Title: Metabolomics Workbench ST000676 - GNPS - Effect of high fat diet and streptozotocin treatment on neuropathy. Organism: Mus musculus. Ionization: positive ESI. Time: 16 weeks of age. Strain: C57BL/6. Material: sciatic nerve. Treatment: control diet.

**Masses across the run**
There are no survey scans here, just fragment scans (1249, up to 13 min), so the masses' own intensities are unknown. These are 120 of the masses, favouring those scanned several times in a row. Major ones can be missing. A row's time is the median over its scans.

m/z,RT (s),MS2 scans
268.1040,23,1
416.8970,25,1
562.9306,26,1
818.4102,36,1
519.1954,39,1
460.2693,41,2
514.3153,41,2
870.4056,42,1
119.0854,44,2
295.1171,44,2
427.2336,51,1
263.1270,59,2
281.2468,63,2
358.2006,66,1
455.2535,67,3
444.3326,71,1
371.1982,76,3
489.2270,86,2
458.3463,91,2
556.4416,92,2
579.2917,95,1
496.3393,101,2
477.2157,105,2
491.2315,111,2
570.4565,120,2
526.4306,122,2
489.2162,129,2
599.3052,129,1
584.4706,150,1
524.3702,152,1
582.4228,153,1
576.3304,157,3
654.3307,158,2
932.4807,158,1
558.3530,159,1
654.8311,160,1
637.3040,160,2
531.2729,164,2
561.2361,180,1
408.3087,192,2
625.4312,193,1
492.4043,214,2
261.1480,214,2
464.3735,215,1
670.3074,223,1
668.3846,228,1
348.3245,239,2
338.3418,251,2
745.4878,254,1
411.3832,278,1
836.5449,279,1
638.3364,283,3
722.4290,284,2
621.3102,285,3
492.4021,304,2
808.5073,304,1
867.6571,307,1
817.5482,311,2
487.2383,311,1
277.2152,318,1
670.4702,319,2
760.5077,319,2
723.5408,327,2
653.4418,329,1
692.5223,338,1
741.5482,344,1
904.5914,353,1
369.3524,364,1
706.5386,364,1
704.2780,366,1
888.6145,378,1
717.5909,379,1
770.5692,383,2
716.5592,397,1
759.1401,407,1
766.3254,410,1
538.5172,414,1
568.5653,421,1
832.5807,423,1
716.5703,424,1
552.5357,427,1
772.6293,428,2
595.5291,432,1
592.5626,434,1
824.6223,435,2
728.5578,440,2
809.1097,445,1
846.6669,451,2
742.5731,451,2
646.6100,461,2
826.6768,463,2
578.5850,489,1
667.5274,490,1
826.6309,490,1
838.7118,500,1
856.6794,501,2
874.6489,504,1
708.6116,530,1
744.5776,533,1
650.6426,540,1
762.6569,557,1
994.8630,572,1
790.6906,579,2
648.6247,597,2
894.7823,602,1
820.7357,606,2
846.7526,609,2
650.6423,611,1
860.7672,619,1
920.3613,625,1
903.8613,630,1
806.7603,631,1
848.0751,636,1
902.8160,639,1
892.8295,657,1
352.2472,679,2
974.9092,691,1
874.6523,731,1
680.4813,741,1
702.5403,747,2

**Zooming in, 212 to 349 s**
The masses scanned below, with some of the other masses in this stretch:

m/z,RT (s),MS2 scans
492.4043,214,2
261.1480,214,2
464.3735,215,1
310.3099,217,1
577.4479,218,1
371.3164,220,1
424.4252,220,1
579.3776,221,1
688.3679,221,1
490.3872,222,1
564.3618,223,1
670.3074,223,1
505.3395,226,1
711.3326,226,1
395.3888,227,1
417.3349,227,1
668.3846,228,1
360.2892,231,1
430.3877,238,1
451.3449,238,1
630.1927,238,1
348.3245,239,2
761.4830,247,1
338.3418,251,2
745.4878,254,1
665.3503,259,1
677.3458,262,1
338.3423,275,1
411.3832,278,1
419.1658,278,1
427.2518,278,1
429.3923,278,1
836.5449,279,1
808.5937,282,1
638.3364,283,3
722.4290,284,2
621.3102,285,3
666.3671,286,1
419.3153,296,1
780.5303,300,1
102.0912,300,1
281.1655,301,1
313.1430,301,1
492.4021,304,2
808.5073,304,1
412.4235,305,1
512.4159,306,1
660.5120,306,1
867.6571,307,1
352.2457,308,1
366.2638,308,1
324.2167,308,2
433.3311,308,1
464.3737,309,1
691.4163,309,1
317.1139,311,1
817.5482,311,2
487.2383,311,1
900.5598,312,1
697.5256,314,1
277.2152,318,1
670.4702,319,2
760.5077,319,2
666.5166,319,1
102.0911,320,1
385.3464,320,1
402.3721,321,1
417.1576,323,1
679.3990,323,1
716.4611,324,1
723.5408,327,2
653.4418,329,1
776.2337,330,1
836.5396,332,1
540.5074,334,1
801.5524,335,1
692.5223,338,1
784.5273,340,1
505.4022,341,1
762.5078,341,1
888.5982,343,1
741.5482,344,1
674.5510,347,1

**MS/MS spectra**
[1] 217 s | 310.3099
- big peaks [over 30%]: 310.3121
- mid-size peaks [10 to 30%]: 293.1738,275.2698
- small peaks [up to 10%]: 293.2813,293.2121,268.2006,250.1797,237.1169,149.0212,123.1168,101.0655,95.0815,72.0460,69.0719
Ion formula probably C20H40NO+.

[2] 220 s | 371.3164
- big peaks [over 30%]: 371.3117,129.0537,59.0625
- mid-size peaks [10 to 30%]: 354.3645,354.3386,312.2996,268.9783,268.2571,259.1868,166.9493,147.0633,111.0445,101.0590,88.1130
Low-mass fragments fit 111.0445 C6H7O2+, 88.1130 C5H14N+.

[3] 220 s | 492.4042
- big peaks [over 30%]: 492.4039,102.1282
Ion formula probably C30H54NO4+.

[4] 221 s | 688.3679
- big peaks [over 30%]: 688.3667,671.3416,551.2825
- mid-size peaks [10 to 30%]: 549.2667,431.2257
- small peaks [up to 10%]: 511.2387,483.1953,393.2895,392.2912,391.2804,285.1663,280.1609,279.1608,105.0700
Mass differences fit NH3 to 671.3416. Low-mass fragments fit 105.0700 C8H9+.

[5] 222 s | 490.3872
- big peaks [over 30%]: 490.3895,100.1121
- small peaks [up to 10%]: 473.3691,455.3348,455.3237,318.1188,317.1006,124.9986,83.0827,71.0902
Likely formula C30H51NO4 ([M+H]+, ion C30H52NO4+). Likely class: Steroids and steroid derivatives. A better scan would help confirm this.
Annotated peaks:
  m/z 490.3895 precursor
  m/z 100.1121 C6H14N+

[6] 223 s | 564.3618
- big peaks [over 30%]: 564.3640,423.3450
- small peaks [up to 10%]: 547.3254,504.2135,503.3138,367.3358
Ion formula probably C28H55NO8P+. Likely class: Glycerophospholipids.
Annotated peaks:
  m/z 564.3640 precursor
  m/z 423.3450 C26H47O4+
  m/z 367.3358 C27H43+

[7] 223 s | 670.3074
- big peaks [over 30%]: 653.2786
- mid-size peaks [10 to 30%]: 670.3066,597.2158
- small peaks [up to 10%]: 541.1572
Mass differences fit NH3 to 653.2786. Tentative formulas, best first: C32H48NO14+ 0.53; C36H45N3NaO8+ 0.23. Top candidate: [M+NH4]+ of C32H44O14. Assuming C32H48NO14+: assigned product ions: 653.2786 C32H45O14+, 597.2158 C28H37O14+, 541.1572 C24H29O14+.

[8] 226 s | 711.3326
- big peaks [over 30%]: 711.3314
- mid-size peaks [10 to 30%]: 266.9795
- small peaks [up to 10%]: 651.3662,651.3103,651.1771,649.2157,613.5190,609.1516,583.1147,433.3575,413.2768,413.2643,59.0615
Mass differences fit C2H4O2 to 651.3103. Low-mass fragments fit 59.0615 C2H7N2+.

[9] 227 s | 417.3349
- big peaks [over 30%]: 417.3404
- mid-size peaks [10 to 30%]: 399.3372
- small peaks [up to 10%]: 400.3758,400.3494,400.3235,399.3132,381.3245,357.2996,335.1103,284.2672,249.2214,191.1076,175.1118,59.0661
Not annotated.

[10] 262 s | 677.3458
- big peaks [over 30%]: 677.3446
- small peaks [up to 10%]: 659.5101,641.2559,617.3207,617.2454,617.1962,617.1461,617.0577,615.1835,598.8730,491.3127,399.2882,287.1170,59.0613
Low-mass fragments fit 59.0613 C2H7N2+.

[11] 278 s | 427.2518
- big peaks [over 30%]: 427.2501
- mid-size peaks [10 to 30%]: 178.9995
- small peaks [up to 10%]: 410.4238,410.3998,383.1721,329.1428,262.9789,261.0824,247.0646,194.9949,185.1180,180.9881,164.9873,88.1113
Low-mass fragments fit 88.1113 C5H14N+.

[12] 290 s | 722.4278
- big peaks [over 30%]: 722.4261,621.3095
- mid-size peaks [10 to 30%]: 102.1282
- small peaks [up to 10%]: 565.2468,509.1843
Low-mass fragments fit 102.1282 C6H16N+. Tentative formulas, best first: C35H64NO14+ 0.09.

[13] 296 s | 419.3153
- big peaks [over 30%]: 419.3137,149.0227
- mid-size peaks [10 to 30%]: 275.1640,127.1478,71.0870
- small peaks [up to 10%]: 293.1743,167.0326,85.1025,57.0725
[M+H]+ of C26H42O4; probably Diisononyl phthalate, CC(C)CCCCCCOC(=O)c1ccccc1C(=O)OCCCCCCC(C)C or a near isomer. Likely class: Benzene and substituted derivatives.
Annotated peaks:
  m/z 419.3137 precursor
  m/z 293.1743 C17H25O4+
  m/z 275.1640 C17H23O3+
  m/z 149.0227 C8H5O3+
  m/z 127.1478 C9H19+

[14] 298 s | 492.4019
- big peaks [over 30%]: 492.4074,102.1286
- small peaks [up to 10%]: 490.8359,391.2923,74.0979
Ion formula probably C30H54NO4+. A better scan would help confirm this.
Annotated peaks:
  m/z 492.4074 precursor
  m/z 102.1286 C6H16N+

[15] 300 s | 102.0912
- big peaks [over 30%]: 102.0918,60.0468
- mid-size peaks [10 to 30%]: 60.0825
Ion formula probably C5H12NO+.

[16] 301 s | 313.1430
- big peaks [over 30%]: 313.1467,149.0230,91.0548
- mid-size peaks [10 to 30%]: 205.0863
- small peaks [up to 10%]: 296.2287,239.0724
[M+H]+ of C19H20O4; probably Benzyl butyl phthalate, CCCCOC(=O)c1ccccc1C(=O)OCc1ccccc1 or a near isomer. Likely class: Benzene and substituted derivatives.
Annotated peaks:
  m/z 313.1467 precursor
  m/z 205.0863 C12H13O3+
  m/z 149.0230 C8H5O3+
  m/z 91.0548 C7H7+

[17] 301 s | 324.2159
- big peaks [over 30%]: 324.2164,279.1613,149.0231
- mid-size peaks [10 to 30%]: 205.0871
The ion is C18H30NO4+. A better scan would help confirm this.

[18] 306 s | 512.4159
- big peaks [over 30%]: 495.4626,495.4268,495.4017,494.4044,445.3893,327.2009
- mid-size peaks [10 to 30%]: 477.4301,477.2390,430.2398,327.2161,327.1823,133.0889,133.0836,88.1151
Ion formula probably C26H58NO8+.

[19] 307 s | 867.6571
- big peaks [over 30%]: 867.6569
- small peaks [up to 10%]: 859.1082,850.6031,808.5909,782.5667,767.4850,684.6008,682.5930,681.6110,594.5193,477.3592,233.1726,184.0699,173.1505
Ion formula probably C49H92N2O8P+.
Annotated peaks:
  m/z 867.6569 precursor
  m/z 808.5909 C47H85O8P+•
  m/z 782.5667 C44H81NO8P+

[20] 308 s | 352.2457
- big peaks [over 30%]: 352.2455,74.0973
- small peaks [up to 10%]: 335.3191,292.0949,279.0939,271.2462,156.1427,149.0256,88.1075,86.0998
The ion is C20H34NO4+. A better scan would help confirm this.
Annotated peaks:
  m/z 352.2455 precursor
  m/z 74.0973 C4H12N+

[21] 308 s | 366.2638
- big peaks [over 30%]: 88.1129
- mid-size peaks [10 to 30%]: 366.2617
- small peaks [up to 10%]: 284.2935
Ion formula probably C21H36NO4+. A better scan would help confirm this.
Annotated peaks:
  m/z 366.2617 precursor
  m/z 88.1129 C5H14N+

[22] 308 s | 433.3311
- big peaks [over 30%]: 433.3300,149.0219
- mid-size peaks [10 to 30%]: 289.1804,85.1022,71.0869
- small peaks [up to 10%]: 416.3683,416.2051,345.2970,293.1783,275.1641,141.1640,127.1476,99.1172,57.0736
The ion is C27H45O4+. A better scan would help confirm this.

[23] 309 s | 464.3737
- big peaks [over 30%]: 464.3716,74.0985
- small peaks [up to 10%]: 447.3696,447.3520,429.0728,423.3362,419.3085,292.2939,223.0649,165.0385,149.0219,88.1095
Ion formula probably C28H50NO4+. A better scan would help confirm this.

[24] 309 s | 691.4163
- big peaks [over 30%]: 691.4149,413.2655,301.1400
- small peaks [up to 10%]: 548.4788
Ion formula probably C40H60NaO8+.
Annotated peaks:
  m/z 691.4149 precursor
  m/z 301.1400 C16H22NaO4+

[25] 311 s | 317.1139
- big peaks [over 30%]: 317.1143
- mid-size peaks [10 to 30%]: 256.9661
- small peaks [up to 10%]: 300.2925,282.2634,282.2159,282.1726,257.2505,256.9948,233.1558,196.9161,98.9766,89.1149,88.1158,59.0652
Ion formula probably C16H22KO4+. Another ion of the same compound would help confirm this.

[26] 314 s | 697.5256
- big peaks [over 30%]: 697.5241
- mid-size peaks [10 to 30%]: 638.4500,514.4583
Probably SM 32:1;O2, C37H75N2O6P, as [M+Na]+.
Annotated peaks:
  m/z 697.5241 precursor
  m/z 638.4500 C34H66NNaO6P+

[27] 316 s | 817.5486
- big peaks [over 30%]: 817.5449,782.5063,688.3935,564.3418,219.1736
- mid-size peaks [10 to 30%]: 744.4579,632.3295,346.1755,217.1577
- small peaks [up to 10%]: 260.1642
Likely formula C48H69N3O7 ([M+NH4]+, ion C48H73N4O7+). Likely class: Benzene and substituted derivatives.
Annotated peaks:
  m/z 817.5449 precursor
  m/z 782.5063 C48H68N3O6+
  m/z 744.4579 C44H62N3O7+
  m/z 688.3935 C40H54N3O7+
  m/z 632.3295 C36H46N3O7+
  m/z 564.3418 C33H46N3O5+
  m/z 346.1755 C18H24N3O4+
  m/z 260.1642 C16H22NO2+
  m/z 219.1736 C15H23O+
  m/z 217.1577 C15H21O+
Chance of each structure for C48H69N3O7 [M+NH4]+:
  CC(C)(C)c1cc(Cn2c(=O)n(Cc3cc(C(C)(C)C)c(O)c(C(C)(C)C)c3)c(=O)n(C(O)c3cc(C(C)(C)C)c(O)c(C(C)(C)C)c3)c2=O)cc(C(C)(C)C)c1O (in silico) (0.12)
  CC(C)(C)c1cc(Cn2c(=O)n(Cc3cc(C(C)(C)C)c(O)c(C(C)(C)C)c3)c(=O)n(Cc3cc(C(C)(C)C)c(O)c(C(C)(C)CO)c3)c2=O)cc(C(C)(C)C)c1O (in silico) (0.04)
  something else (0.84)

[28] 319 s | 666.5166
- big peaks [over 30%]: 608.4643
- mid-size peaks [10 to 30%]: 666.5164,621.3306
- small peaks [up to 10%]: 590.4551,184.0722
Tentative formulas, best first: C34H73N3O7P+ 0.09.

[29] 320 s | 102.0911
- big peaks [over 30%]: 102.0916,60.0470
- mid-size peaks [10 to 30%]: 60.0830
Ion formula probably C5H12NO+.

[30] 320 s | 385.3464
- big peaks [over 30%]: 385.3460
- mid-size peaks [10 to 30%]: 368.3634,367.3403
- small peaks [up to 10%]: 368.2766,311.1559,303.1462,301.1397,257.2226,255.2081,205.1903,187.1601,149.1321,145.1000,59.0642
Likely formula C27H44O ([M+H]+, ion C27H45O+).

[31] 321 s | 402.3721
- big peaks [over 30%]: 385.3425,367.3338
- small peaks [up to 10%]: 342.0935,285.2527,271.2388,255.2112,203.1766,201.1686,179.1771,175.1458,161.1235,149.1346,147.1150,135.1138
Appears at about the same time as scan 30, and the two masses fit one molecule, C27H44O, as [M+H]+ there and [M+NH4]+ here. So this ion is probably C27H48NO+.
Annotated peaks:
  m/z 367.3338 C27H43+

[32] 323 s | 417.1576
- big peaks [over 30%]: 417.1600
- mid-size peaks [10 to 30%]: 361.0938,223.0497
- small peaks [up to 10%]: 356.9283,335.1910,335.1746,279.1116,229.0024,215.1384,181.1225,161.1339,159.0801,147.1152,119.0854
[M+H]+ of C19H30O6P2, probably CC(C)(C)c1ccc(OP2OCC3(COP(O)OC3)CO2)c(C(C)(C)C)c1. Likely class: Benzene and substituted derivatives.
Annotated peaks:
  m/z 417.1600 precursor
  m/z 361.0938 C15H23O6P2+
  m/z 335.1746 C19H28O3P+
  m/z 279.1116 C8H25O6P2+
  m/z 229.0024 C5H11O6P2+
  m/z 223.0497 C4H17O6P2+
  m/z 181.1225 C11H17O2+
  m/z 159.0801 C11H11O+
  m/z 119.0854 C9H11+
Chance of each structure for C19H30O6P2 [M+H]+:
  CC(C)(C)c1ccc(OP2OCC3(COP(O)OC3)CO2)c(C(C)(C)C)c1 (0.74)
  something else (0.26)

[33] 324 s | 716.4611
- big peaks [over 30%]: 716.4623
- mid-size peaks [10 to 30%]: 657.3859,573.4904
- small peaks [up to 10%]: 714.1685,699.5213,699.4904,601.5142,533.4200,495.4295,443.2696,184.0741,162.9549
Mass differences fit C3H9N to 657.3859. Tentative formulas, best first: C36H72KNO8P+ 0.34.

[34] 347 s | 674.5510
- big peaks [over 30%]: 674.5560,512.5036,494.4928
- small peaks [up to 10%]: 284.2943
Probably HexCer 32:0;O2, C38H75NO8, as [M+H]+.
Annotated peaks:
  m/z 674.5560 precursor
  m/z 512.5036 C32H66NO3+
  m/z 494.4928 C32H64NO2+
  m/z 284.2943 C18H38NO+

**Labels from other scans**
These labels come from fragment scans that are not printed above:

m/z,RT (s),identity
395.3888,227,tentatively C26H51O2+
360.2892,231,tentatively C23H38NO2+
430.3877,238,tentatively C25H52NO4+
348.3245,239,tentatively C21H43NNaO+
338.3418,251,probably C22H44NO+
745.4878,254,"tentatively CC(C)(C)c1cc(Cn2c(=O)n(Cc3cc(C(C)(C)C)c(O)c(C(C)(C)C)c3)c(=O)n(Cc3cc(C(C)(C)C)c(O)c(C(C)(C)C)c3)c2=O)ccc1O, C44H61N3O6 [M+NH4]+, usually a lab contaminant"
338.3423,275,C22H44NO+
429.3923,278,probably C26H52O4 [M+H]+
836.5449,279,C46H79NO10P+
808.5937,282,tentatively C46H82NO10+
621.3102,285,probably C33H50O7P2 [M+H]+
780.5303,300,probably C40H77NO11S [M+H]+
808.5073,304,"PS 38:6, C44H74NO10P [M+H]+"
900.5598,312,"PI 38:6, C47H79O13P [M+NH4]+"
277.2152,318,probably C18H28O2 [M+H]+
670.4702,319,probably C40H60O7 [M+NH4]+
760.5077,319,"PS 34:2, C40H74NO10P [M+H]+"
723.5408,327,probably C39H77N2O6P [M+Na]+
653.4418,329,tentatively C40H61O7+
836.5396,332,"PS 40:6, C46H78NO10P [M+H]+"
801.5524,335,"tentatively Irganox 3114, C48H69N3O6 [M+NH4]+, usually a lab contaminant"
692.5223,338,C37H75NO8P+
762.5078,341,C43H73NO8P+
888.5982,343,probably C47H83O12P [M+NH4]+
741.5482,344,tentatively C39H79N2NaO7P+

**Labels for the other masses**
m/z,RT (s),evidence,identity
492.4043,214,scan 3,tentatively C30H54NO4+
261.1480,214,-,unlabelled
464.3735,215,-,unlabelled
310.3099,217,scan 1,tentatively C20H40NO+
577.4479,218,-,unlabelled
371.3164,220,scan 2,unlabelled
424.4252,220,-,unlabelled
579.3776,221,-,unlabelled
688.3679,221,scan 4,unlabelled
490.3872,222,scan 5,probably C30H51NO4 [M+H]+
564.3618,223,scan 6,tentatively C28H55NO8P+
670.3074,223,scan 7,unlabelled
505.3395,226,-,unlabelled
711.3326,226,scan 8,unlabelled
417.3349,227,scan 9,unlabelled
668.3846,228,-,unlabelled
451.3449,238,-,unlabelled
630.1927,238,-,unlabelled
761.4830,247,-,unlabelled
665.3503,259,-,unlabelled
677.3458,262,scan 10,unlabelled
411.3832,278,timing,probably [M+H-H2O]+ of the molecule that gives 429.3923 (C26H52O4)
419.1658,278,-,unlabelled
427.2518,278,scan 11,unlabelled
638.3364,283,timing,probably [M+NH4]+ of the molecule that gives 621.3102 (C33H50O7P2)
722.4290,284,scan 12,unlabelled
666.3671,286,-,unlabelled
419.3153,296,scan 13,"likely Diisononyl phthalate or an isomer, C26H42O4 [M+H]+, usually a lab contaminant"
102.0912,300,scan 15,tentatively C5H12NO+
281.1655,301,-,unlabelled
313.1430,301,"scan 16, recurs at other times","likely Benzyl butyl phthalate or an isomer, C19H20O4 [M+H]+, usually a lab contaminant (perhaps background, or a peak's tail)"
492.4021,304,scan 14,tentatively C30H54NO4+
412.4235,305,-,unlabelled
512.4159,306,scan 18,tentatively C26H58NO8+
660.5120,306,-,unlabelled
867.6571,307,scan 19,tentatively C49H92N2O8P+
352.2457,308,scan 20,probably C20H34NO4+
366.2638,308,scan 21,tentatively C21H36NO4+
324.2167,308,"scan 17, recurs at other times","probably C18H30NO4+ (perhaps background, or a peak's tail)"
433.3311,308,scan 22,probably C27H45O4+
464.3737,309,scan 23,tentatively C28H50NO4+
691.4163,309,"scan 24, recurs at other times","tentatively C40H60NaO8+ (perhaps background, or a peak's tail)"
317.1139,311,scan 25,tentatively C16H22KO4+
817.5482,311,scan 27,probably C48H69N3O7 [M+NH4]+
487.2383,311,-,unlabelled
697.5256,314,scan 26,"likely SM 32:1;O2, C37H75N2O6P [M+Na]+"
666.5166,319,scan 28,unlabelled
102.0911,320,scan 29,tentatively C5H12NO+
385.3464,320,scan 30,probably C27H44O [M+H]+
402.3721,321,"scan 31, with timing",probably [M+NH4]+ of the molecule that gives 385.3464 (C27H44O)
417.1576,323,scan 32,"likely CC(C)(C)c1ccc(OP2OCC3(COP(O)OC3)CO2)c(C(C)(C)C)c1, C19H30O6P2 [M+H]+, usually a lab contaminant"
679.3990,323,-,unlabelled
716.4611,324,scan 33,unlabelled
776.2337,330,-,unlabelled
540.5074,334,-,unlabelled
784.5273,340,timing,"probably [M+H]+ of the molecule that gives 801.5524 (tentatively Irganox 3114), usually a lab contaminant"
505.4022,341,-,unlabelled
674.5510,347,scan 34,"likely HexCer 32:0;O2, C38H75NO8 [M+H]+"

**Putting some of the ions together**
- At 278 s, 2 masses probably come from one molecule, C26H52O4: 429.3923 [M+H]+ and 411.3832 [M+H-H2O]+.
- At 285 s, 2 masses probably come from one molecule, C33H50O7P2: 621.3102 [M+H]+ and 638.3364 [M+NH4]+.
- At 320 s, 2 masses probably come from one molecule, C27H44O: 385.3464 [M+H]+ and 402.3721 [M+NH4]+.
- At 335 s, 2 masses probably come from one molecule, tentatively Irganox 3114 (C48H69N3O6), usually a lab contaminant: 801.5524 [M+NH4]+ and 784.5273 [M+H]+.